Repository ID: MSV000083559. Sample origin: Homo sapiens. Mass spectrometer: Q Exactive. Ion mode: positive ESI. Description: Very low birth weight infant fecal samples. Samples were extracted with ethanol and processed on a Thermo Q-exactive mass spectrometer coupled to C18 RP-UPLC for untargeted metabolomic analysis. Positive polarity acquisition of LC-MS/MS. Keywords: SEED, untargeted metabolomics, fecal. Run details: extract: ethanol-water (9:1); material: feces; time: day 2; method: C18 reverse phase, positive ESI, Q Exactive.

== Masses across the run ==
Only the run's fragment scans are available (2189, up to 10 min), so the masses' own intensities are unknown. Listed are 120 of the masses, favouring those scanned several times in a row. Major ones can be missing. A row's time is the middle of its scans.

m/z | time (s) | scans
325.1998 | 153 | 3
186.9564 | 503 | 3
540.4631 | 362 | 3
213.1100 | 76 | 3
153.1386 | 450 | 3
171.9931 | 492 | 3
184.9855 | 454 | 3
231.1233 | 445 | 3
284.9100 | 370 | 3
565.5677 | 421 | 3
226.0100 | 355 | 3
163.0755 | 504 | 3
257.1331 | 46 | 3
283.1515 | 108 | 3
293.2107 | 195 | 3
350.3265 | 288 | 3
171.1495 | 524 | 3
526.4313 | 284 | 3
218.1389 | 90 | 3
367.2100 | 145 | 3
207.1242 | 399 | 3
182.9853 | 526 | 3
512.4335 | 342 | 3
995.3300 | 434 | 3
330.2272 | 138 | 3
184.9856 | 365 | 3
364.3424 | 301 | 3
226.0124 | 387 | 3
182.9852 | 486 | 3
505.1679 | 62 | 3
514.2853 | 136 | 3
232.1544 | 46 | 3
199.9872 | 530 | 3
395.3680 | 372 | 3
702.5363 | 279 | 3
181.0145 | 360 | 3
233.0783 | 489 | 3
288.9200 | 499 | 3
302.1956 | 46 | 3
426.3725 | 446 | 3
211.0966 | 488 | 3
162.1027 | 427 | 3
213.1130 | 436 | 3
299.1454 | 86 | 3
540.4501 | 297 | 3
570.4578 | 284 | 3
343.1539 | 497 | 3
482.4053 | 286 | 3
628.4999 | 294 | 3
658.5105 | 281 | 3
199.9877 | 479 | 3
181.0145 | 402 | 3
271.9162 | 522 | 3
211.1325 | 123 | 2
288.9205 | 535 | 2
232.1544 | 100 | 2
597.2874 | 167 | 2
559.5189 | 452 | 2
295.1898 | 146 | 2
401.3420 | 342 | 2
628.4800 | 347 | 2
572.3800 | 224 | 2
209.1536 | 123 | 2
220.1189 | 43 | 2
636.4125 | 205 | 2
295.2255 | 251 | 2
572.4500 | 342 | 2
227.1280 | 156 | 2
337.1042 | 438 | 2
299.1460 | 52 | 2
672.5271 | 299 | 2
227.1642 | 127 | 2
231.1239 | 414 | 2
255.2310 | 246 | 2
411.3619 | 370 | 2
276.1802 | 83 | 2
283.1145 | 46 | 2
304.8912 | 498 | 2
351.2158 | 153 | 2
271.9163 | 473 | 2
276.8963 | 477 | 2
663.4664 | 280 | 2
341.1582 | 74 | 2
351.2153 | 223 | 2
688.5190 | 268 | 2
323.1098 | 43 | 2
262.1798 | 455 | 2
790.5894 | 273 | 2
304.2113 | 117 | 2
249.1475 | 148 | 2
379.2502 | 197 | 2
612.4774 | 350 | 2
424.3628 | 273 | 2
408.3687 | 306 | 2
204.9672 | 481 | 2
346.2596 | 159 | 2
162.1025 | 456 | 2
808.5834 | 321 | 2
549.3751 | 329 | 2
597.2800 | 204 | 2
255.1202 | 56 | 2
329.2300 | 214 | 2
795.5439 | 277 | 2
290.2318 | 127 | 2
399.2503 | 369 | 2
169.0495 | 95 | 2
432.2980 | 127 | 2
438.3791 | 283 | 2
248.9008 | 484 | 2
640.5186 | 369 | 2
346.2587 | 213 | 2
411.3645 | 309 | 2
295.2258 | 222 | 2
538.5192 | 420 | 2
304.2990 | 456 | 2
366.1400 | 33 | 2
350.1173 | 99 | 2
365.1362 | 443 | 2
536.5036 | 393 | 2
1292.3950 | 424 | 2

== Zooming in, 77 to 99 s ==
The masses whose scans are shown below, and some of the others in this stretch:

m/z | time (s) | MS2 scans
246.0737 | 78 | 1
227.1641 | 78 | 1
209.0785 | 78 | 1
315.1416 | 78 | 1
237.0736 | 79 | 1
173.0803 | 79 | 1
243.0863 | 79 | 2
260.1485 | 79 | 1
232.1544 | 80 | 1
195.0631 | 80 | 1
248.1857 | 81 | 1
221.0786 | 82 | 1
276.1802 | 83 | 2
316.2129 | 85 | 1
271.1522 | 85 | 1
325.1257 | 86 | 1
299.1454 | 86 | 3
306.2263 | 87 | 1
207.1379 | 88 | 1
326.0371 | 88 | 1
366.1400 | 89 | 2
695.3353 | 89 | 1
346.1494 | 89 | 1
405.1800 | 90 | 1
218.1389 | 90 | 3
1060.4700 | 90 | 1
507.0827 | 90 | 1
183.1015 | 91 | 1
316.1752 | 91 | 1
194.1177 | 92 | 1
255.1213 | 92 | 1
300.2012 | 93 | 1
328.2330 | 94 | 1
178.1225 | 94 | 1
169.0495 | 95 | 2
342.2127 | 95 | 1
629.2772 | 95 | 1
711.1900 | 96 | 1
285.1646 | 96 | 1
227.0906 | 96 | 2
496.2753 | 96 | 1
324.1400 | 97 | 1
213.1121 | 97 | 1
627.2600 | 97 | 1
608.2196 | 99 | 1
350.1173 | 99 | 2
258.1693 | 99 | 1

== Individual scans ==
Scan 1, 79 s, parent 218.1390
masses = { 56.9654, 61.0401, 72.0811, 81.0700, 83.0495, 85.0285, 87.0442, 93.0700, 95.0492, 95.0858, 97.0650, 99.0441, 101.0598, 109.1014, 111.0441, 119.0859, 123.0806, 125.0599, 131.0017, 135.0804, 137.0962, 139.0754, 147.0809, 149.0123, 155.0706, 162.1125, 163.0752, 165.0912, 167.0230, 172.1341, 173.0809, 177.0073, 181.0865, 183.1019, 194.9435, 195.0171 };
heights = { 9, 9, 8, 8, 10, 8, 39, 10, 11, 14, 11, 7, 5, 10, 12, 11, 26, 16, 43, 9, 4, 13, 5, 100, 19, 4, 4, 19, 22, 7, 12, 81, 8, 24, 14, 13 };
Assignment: Ion C10H20NO4+, likely [M+NH4]+ of C10H16O4; structure open.

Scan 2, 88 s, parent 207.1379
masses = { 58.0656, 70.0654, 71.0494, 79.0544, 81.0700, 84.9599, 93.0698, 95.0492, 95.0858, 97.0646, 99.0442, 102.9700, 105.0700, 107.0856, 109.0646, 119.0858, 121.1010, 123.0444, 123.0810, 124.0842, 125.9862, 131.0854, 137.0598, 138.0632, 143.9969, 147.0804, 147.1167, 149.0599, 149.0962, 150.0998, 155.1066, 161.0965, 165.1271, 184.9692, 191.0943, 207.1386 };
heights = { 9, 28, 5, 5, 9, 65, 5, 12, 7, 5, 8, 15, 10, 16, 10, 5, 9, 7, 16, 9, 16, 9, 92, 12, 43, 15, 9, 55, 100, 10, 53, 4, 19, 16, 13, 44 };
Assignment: Precursor loses C2H2O to 165.1271. Fragments with one fitting formula: 147.1167 C11H15+, 131.0854 C10H11+, 123.0810 C8H11O+, 107.0856 C8H11+, 105.0700 C8H9+, 95.0858 C7H11+, 93.0698 C7H9+, 81.0700 C6H9+, 70.0654 C4H8N+, 58.0656 C3H8N+.

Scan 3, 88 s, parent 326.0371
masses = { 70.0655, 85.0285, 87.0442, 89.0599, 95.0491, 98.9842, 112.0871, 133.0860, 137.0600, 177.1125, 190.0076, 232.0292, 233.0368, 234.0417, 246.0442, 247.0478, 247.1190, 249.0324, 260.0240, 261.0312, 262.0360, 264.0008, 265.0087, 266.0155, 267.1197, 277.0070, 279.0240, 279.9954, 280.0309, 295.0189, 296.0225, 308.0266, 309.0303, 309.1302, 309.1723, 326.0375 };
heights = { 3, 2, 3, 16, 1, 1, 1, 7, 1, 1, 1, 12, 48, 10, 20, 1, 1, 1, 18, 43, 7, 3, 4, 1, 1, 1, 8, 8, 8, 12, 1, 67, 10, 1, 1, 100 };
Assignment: [M+H]+ of C11H11N5O3S2, probably Urothion, CSc1c(C(O)CO)sc2nc3nc(N)[nH]c(=O)c3nc12. Estimated probability 0.73.
Fragment ions:
  326.0375: C11H12N5O3S2+ precursor
  308.0266: C11H10N5O2S2+ loss of H2O
  295.0189: C10H9N5O2S2+•
  280.0309: C10H10N5OS2+ loss of CH2O2
  279.9954: C9H6N5O2S2+ loss of C2H6O
  279.0240: C10H9N5OS2+•
  264.0008: C9H6N5OS2+ (piece *c1sc2nc3nc(N)[nH]c(=O)c3nc2c1SC)
  261.0312: C10H7N5O2S+•
  260.0240: C10H6N5O2S+
  246.0442: C10H8N5OS+ loss of CH4O2S
  232.0292: C9H6N5OS+ loss of C2H6O2S
  87.0442: C4H7O2+
  70.0655: C4H8N+
Structure candidates for C11H11N5O3S2 [M+H]+, most likely first:
  Urothion, CSc1c(C(O)CO)sc2nc3nc(N)[nH]c(=O)c3nc12: 0.73
  not listed: 0.27

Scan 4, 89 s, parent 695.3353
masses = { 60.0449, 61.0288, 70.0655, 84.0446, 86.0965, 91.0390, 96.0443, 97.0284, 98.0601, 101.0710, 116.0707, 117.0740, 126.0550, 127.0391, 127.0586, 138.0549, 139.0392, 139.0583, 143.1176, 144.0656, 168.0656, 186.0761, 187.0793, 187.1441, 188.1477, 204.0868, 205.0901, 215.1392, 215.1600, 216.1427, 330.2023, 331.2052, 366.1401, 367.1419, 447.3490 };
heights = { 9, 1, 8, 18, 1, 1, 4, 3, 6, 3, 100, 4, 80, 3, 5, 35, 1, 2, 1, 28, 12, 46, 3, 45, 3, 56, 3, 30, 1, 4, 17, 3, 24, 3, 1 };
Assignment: Best ion formula, uncertain: C29H51N4O15+. Estimated probability 0.75.
Fragment ions:
  366.1401: C14H24NO10+
  330.2023: C15H28N3O5+
  215.1392: C10H19N2O3+
  204.0868: C8H14NO5+
  187.1441: C9H19N2O2+
  186.0761: C8H12NO4+
  168.0656: C8H10NO3+
  144.0656: C6H10NO3+
  138.0549: C7H8NO2+
  126.0550: C6H8NO2+
  116.0707: C5H10NO2+
  98.0601: C5H8NO+
  96.0443: C5H6NO+
  84.0446: C4H6NO+
  70.0655: C4H8N+
  60.0449: C2H6NO+

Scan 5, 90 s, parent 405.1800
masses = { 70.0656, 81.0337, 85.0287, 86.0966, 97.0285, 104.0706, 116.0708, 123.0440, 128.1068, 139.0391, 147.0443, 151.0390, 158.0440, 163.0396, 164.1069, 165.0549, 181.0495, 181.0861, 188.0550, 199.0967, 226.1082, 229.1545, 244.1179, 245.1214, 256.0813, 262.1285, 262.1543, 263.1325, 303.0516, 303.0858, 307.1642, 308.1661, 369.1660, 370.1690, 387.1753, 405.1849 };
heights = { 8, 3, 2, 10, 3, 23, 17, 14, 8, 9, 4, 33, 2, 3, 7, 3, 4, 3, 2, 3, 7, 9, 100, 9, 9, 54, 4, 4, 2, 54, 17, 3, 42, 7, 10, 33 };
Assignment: Fragments with one fitting formula: 116.0708 C5H10NO2+, 104.0706 C4H10NO2+, 86.0966 C5H12N+, 70.0656 C4H8N+.

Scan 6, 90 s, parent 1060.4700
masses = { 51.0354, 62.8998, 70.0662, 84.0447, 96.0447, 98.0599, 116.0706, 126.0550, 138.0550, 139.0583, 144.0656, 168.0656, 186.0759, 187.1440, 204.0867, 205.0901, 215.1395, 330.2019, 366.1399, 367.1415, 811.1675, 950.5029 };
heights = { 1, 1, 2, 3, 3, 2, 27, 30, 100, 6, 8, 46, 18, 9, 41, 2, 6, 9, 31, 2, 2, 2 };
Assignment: Fragments with one fitting formula: 144.0656 C6H10NO3+, 116.0706 C5H10NO2+.

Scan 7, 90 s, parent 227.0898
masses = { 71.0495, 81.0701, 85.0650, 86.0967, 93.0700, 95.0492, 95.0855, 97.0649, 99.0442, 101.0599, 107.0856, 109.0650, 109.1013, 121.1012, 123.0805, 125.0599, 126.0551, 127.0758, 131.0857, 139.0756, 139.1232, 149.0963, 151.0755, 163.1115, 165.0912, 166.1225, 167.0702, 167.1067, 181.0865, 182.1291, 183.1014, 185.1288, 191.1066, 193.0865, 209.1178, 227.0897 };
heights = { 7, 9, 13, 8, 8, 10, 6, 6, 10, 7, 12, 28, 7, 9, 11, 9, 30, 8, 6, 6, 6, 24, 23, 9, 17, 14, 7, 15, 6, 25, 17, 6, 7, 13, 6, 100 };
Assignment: Fragments with one fitting formula: 127.0758 C7H11O2+, 109.1013 C8H13+, 107.0856 C8H11+, 95.0855 C7H11+, 93.0700 C7H9+, 81.0701 C6H9+, 71.0495 C4H7O+.

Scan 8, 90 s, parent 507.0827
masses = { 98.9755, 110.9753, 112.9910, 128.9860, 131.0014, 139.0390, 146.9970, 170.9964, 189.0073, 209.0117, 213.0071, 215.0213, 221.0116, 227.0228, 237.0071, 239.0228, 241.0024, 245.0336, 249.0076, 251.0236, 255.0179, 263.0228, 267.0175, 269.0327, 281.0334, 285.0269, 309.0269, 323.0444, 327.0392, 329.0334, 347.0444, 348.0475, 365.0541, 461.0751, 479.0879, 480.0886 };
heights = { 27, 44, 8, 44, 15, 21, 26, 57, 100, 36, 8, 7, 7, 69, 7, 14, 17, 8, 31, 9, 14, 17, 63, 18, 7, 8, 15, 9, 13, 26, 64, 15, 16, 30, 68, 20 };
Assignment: Reads as metal adduct ion. Estimated probability 0.75.

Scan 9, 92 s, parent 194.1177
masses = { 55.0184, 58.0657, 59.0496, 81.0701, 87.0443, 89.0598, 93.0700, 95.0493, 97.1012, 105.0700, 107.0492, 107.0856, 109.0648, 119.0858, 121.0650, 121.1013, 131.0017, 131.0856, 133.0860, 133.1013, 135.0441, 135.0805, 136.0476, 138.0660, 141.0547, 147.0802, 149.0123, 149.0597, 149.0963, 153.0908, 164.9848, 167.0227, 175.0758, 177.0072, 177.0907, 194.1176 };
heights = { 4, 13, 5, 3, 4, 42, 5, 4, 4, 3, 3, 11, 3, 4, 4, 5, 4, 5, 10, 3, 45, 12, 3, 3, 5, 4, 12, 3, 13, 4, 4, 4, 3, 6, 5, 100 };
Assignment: Ion C11H16NO2+, likely [M+H]+ of C11H15NO2; structure open. Estimated probability 0.82.
Fragment ions:
  194.1176: C11H16NO2+ precursor
  177.0907: C11H13O2+ loss of NH3
  153.0908: C9H13O2+ loss of C2H3N
  149.0963: C10H13O+ loss of CH3NO
  149.0597: C9H9O2+ loss of C2H7N
  147.0802: C10H11O+ loss of CH5NO
  135.0805: C9H11O+ loss of C2H5NO
  135.0441: C8H7O2+ loss of C3H9N
  133.1013: C10H13+ loss of CH3NO2
  131.0856: C10H11+ loss of CH5NO2
  121.0650: C8H9O+ loss of C3H7NO
  119.0858: C9H11+ loss of C2H5NO2
  109.0648: C7H9O+ loss of C4H7NO
  107.0856: C8H11+ loss of C3H5NO2
  107.0492: C7H7O+ loss of C4H9NO
  105.0700: C8H9+ loss of C3H7NO2
  97.1012: C7H13+ loss of C4H3NO2
  95.0493: C6H7O+ loss of C5H9NO
  93.0700: C7H9+
  87.0443: C4H7O2+
  81.0701: C6H9+
  59.0496: C3H7O+
  58.0657: C3H8N+
  55.0184: C3H3O+
Structure candidates for C11H15NO2 [M+H]+, most likely first:
  1,3-Benzodioxolylbutanamine, CCC(N)Cc1ccc2c(c1)OCO2: 0.07
  3,4-Methylenedioxy-N-methylamphetamine (MDMA), CNC(C)Cc1ccc2c(c1)OCO2: 0.04
  not listed: 0.89

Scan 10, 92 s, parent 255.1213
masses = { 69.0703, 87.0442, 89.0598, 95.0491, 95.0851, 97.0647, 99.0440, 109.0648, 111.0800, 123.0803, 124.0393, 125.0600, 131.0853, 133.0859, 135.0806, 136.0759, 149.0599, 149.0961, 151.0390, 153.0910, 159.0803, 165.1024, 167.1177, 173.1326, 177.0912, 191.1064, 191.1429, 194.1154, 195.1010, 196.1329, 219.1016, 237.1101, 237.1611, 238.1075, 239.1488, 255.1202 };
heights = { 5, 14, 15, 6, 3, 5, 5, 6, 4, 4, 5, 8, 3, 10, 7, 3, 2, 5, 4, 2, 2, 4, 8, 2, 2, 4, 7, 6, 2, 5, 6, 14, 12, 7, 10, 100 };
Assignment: Ion C11H20NaO5+, likely [M+Na]+ of C11H20O5; structure open. This scan alone may not settle the call. Estimated probability 0.74.
Fragment ions:
  255.1202: C11H20NaO5+ precursor
  237.1101: C11H18NaO4+ loss of H2O
  195.1010: C11H15O3+
  177.0912: C11H13O2+
  159.0803: C11H11O+
  153.0910: C9H13O2+
  149.0961: C10H13O+
  149.0599: C9H9O2+
  135.0806: C9H11O+
  133.0859: C6H13O3+
  131.0853: C10H11+
  125.0600: C7H9O2+
  123.0803: C8H11O+
  111.0800: C7H11O+
  109.0648: C7H9O+
  99.0440: C5H7O2+
  97.0647: C6H9O+
  95.0851: C7H11+
  95.0491: C6H7O+
  89.0598: C4H9O2+
  87.0442: C4H7O2+
  69.0703: C5H9+

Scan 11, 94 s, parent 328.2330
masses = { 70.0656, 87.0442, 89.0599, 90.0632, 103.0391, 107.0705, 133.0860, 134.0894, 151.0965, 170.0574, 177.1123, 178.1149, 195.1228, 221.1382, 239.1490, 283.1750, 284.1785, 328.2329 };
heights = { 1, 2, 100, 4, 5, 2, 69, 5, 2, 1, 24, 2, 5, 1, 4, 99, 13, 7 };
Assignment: [M+NH4]+ of C14H30O7; best candidate, uncertain: CCOCCOCCOCCOCCOCCOCCO. Estimated probability 0.62. Likely class: Organooxygen compounds.
Fragment ions:
  328.2329: C14H34NO7+ precursor
  283.1750: C12H27O7+ loss of C2H7N
  195.1228: C8H19O5+
  177.1123: C8H17O4+
  133.0860: C6H13O3+
  103.0391: C4H7O3+
  89.0599: C4H9O2+
Structure candidates for C14H30O7 [M+NH4]+, most likely first:
  CCOCCOCCOCCOCCOCCOCCO: 0.62
  not listed: 0.38

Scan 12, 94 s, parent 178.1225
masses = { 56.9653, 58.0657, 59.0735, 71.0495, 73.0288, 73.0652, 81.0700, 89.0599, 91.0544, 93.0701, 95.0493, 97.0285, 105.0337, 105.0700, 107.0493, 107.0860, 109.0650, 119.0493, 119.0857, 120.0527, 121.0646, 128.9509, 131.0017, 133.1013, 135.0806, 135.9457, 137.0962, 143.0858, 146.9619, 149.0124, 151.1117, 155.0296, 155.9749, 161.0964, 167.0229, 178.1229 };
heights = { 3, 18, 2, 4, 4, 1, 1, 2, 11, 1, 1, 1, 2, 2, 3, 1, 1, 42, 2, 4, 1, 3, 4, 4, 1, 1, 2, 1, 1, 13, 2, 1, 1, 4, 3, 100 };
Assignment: [M]+ of C11H16NO; a weak lead is trimethyl(phenacyl)azanium, C[N+](C)(C)CC(=O)c1ccccc1 or something close to it. Estimated probability 0.51.
Fragment ions:
  178.1229: C11H16NO+ precursor
  161.0964: C11H13O+ loss of NH3
  151.1117: C10H15O+ loss of HCN
  137.0962: C9H13O+ loss of C2H3N
  133.1013: C10H13+ loss of CH3NO
  119.0857: C9H11+ loss of C2H5NO
  119.0493: C8H7O+ loss of C3H9N
  107.0493: C7H7O+ loss of C4H9N
  105.0700: C8H9+ loss of C3H7NO
  105.0337: C7H5O+ loss of C4H11N
  91.0544: C7H7+ loss of C4H9NO
  71.0495: C4H7O+
  58.0657: C3H8N+
Structure candidates for C11H16NO [M]+, most likely first:
  trimethyl(phenacyl)azanium, C[N+](C)(C)CC(=O)c1ccccc1: 0.49
  not listed: 0.51

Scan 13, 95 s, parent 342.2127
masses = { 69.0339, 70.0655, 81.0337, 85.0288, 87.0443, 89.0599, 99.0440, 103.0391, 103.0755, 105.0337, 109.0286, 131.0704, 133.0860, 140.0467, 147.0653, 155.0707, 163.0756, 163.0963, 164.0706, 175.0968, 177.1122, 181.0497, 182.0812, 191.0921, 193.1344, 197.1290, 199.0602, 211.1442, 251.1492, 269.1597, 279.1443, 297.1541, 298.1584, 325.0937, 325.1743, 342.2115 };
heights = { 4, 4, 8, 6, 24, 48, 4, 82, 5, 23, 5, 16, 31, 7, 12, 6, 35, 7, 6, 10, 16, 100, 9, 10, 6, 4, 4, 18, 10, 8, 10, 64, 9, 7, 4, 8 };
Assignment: Ion C14H32NO8+, likely [M+NH4]+ of C14H28O8; structure open. Estimated probability 0.86.
Fragment ions:
  342.2115: C14H32NO8+ precursor
  297.1541: C12H25O8+ loss of C2H7N
  279.1443: C12H23O7+
  269.1597: C11H25O7+ loss of C3H7NO
  251.1492: C11H23O6+ loss of C3H9NO2
  182.0812: C9H12NO3+
  181.0497: C9H9O4+
  177.1122: C8H17O4+
  175.0968: C8H15O4+
  164.0706: C9H10NO2+
  163.0963: C7H15O4+
  163.0756: C10H11O2+
  155.0707: C8H11O3+
  147.0653: C6H11O4+
  133.0860: C6H13O3+
  131.0704: C6H11O3+
  109.0286: C6H5O2+
  105.0337: C7H5O+
  103.0755: C5H11O2+
  103.0391: C4H7O3+
  89.0599: C4H9O2+
  87.0443: C4H7O2+
  85.0288: C4H5O2+
  81.0337: C5H5O+
  69.0339: C4H5O+
Structure candidates for C14H28O8 [M+NH4]+, most likely first:
  CCOC(=O)COCCOCCOCCOCCOCCO: 0.12
  not listed: 0.88

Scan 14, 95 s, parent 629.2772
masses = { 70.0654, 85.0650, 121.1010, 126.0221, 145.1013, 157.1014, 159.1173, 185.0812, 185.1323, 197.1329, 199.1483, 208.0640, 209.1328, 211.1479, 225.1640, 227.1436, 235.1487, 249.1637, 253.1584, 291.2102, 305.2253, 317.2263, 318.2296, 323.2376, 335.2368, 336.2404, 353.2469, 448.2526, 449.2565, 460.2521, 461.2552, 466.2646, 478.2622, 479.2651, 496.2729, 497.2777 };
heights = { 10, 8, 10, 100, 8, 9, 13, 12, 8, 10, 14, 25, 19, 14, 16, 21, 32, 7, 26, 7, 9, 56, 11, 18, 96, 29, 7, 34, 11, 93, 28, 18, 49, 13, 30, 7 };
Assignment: Best ion formula, uncertain: C26H49N2O11S2+. Estimated probability 0.51.
Fragment ions:
  496.2729: C22H42NO11+
  478.2622: C22H40NO10+
  227.1436: C16H19O+
  225.1640: C17H21+
  211.1479: C16H19+
  208.0640: C7H14NO4S+
  199.1483: C15H19+
  197.1329: C15H17+
  185.1323: C14H17+
  185.0812: C9H13O4+
  159.1173: C12H15+
  157.1014: C12H13+
  145.1013: C11H13+
  126.0221: C2H8NO3S+
  85.0650: C5H9O+
  70.0654: C4H8N+

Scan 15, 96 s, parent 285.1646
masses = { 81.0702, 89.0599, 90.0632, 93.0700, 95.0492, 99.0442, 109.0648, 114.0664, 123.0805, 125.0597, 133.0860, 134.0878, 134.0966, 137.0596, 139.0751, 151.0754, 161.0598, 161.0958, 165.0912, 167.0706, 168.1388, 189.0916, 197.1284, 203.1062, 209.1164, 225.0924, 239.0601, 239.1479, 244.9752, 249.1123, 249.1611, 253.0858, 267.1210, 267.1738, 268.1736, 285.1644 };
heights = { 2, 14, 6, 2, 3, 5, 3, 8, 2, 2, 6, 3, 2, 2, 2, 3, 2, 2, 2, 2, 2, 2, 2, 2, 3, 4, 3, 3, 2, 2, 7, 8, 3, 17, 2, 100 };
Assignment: Fragments with one fitting formula: 168.1388 C10H18NO+, 134.0966 C9H12N+, 93.0700 C7H9+, 89.0599 C4H9O2+, 81.0702 C6H9+.

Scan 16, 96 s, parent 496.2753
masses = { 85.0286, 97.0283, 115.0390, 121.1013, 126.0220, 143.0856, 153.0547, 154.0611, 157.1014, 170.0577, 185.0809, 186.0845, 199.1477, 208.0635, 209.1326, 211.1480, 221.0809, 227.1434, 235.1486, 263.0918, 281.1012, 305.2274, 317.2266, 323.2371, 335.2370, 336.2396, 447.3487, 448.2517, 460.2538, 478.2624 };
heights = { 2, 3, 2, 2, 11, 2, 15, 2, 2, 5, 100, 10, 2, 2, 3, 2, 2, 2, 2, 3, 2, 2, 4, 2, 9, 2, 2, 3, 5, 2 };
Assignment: Best ion formula, uncertain: C26H42NO6S+. This scan alone may not settle the call. Estimated probability 0.78.
Fragment ions:
  460.2538: C26H38NO4S+ loss of 2 H2O
  335.2370: C24H31O+
  185.0809: C9H13O4+
  153.0547: C8H9O3+
  126.0220: C2H8NO3S+

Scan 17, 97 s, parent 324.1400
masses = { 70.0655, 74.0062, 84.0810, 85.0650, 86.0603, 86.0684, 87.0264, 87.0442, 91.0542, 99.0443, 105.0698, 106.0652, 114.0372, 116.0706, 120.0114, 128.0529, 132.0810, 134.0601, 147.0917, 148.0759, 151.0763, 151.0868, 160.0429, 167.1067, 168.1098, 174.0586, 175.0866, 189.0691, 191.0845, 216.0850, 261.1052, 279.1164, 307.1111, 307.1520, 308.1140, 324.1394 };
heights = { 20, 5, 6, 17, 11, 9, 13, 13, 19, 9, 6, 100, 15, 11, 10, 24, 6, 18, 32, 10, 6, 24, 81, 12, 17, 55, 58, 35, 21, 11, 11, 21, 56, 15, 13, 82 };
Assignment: [M+H]+ of C15H21N3O3S; best candidate, uncertain: CC1(C)SC(CNC(=O)C(N)c2ccccc2)NC1C(=O)O. Estimated probability 0.69. Likely class: Carboxylic acids and derivatives.
Fragment ions:
  324.1394: C15H22N3O3S+ precursor
  307.1111: C15H19N2O3S+ loss of NH3
  279.1164: C14H19N2O2S+ loss of CH3NO
  261.1052: C14H17N2OS+ loss of CH5NO2
  216.0850: C13H14NS+
  191.0845: C7H15N2O2S+
  189.0691: C7H13N2O2S+
  175.0866: C10H11N2O+
  174.0586: C7H12NO2S+
  167.1067: C10H15O2+
  160.0429: C6H10NO2S+
  151.0868: C8H11N2O+
  151.0763: C9H11O2+
  148.0759: C9H10NO+
  147.0917: C9H11N2+
  134.0601: C8H8NO+
  132.0810: C9H10N+
  128.0529: C6H10NS+
  120.0114: C3H6NO2S+
  116.0706: C5H10NO2+
  114.0372: C5H8NS+
  106.0652: C7H8N+
  105.0698: C8H9+
  99.0443: C5H7O2+
  91.0542: C7H7+
  87.0442: C4H7O2+
  87.0264: C4H7S+
  86.0603: C4H8NO+
  85.0650: C5H9O+
  84.0810: C5H10N+
  74.0062: C2H4NS+
  70.0655: C4H8N+
Structure candidates for C15H21N3O3S [M+H]+, most likely first:
  CC1(C)SC(CNC(=O)C(N)c2ccccc2)NC1C(=O)O: 0.69
  not listed: 0.31

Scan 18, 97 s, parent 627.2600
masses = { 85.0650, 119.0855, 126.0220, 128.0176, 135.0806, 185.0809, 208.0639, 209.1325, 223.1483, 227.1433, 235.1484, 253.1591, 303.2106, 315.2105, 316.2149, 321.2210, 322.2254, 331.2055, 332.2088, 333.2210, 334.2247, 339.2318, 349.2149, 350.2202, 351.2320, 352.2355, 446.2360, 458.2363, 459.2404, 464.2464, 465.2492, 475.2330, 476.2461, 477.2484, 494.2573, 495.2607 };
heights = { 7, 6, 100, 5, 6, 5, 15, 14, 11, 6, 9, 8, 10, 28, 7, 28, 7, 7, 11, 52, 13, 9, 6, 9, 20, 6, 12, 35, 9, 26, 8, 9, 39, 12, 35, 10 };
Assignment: Ion C26H47N2O11S2+, likely [M+NH4]+ of C26H43NO11S2; structure open. Estimated probability 0.81.
Fragment ions:
  494.2573: C22H40NO11+
  476.2461: C22H38NO10+
  227.1433: C16H19O+
  208.0639: C7H14NO4S+
  185.0809: C9H13O4+
  135.0806: C9H11O+
  128.0176: C5H6NOS+
  126.0220: C2H8NO3S+
  119.0855: C9H11+
  85.0650: C5H9O+

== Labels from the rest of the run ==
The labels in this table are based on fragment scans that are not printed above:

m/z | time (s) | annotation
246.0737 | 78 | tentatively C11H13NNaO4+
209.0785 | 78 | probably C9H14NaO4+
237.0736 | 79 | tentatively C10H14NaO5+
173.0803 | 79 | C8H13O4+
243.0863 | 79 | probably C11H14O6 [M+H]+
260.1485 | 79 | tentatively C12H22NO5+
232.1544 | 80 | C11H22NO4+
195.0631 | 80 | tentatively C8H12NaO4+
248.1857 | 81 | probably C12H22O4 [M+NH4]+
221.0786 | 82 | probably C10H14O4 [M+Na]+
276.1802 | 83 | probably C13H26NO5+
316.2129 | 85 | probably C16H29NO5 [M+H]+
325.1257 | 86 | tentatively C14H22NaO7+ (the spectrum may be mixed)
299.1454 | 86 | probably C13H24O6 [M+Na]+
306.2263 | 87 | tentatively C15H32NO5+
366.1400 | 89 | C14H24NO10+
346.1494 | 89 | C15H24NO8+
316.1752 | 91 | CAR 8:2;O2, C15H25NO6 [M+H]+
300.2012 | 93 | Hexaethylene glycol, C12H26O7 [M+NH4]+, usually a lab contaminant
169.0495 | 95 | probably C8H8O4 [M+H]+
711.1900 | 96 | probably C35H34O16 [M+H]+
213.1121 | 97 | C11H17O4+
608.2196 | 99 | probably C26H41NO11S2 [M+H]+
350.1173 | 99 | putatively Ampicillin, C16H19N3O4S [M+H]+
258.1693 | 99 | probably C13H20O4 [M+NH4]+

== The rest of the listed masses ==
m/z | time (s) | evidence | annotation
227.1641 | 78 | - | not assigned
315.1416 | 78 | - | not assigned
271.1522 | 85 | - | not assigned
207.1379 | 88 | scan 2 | not assigned
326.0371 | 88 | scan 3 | likely Urothion, C11H11N5O3S2 [M+H]+
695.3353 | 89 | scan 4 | tentatively C29H51N4O15+
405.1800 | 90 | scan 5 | not assigned
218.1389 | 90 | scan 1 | probably C10H16O4 [M+NH4]+
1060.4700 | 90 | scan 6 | not assigned
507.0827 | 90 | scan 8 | probably a metal adduct ion
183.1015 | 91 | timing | probably [M+H-H2O]+ of the molecule that gives 218.1389 (C10H16O4)
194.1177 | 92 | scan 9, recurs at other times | probably C11H15NO2 [M+H]+ (perhaps background, or a peak's tail)
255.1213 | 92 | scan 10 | probably C11H20O5 [M+Na]+
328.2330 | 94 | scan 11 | tentatively CCOCCOCCOCCOCCOCCOCCO, C14H30O7 [M+NH4]+, usually a lab contaminant
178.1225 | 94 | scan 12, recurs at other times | tentatively trimethyl(phenacyl)azanium or an isomer, C11H16NO [M]+ (perhaps background, or a peak's tail)
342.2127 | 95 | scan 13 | probably C14H28O8 [M+NH4]+
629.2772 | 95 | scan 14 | tentatively C26H49N2O11S2+
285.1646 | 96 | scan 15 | not assigned
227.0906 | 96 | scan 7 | not assigned
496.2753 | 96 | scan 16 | tentatively C26H42NO6S+
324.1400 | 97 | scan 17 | tentatively CC1(C)SC(CNC(=O)C(N)c2ccccc2)NC1C(=O)O, C15H21N3O3S [M+H]+
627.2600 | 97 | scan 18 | probably C26H43NO11S2 [M+NH4]+

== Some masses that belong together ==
- At 90 s, 2 masses probably come from one molecule, C10H16O4: 218.1389 [M+NH4]+ and 183.1015 [M+H-H2O]+.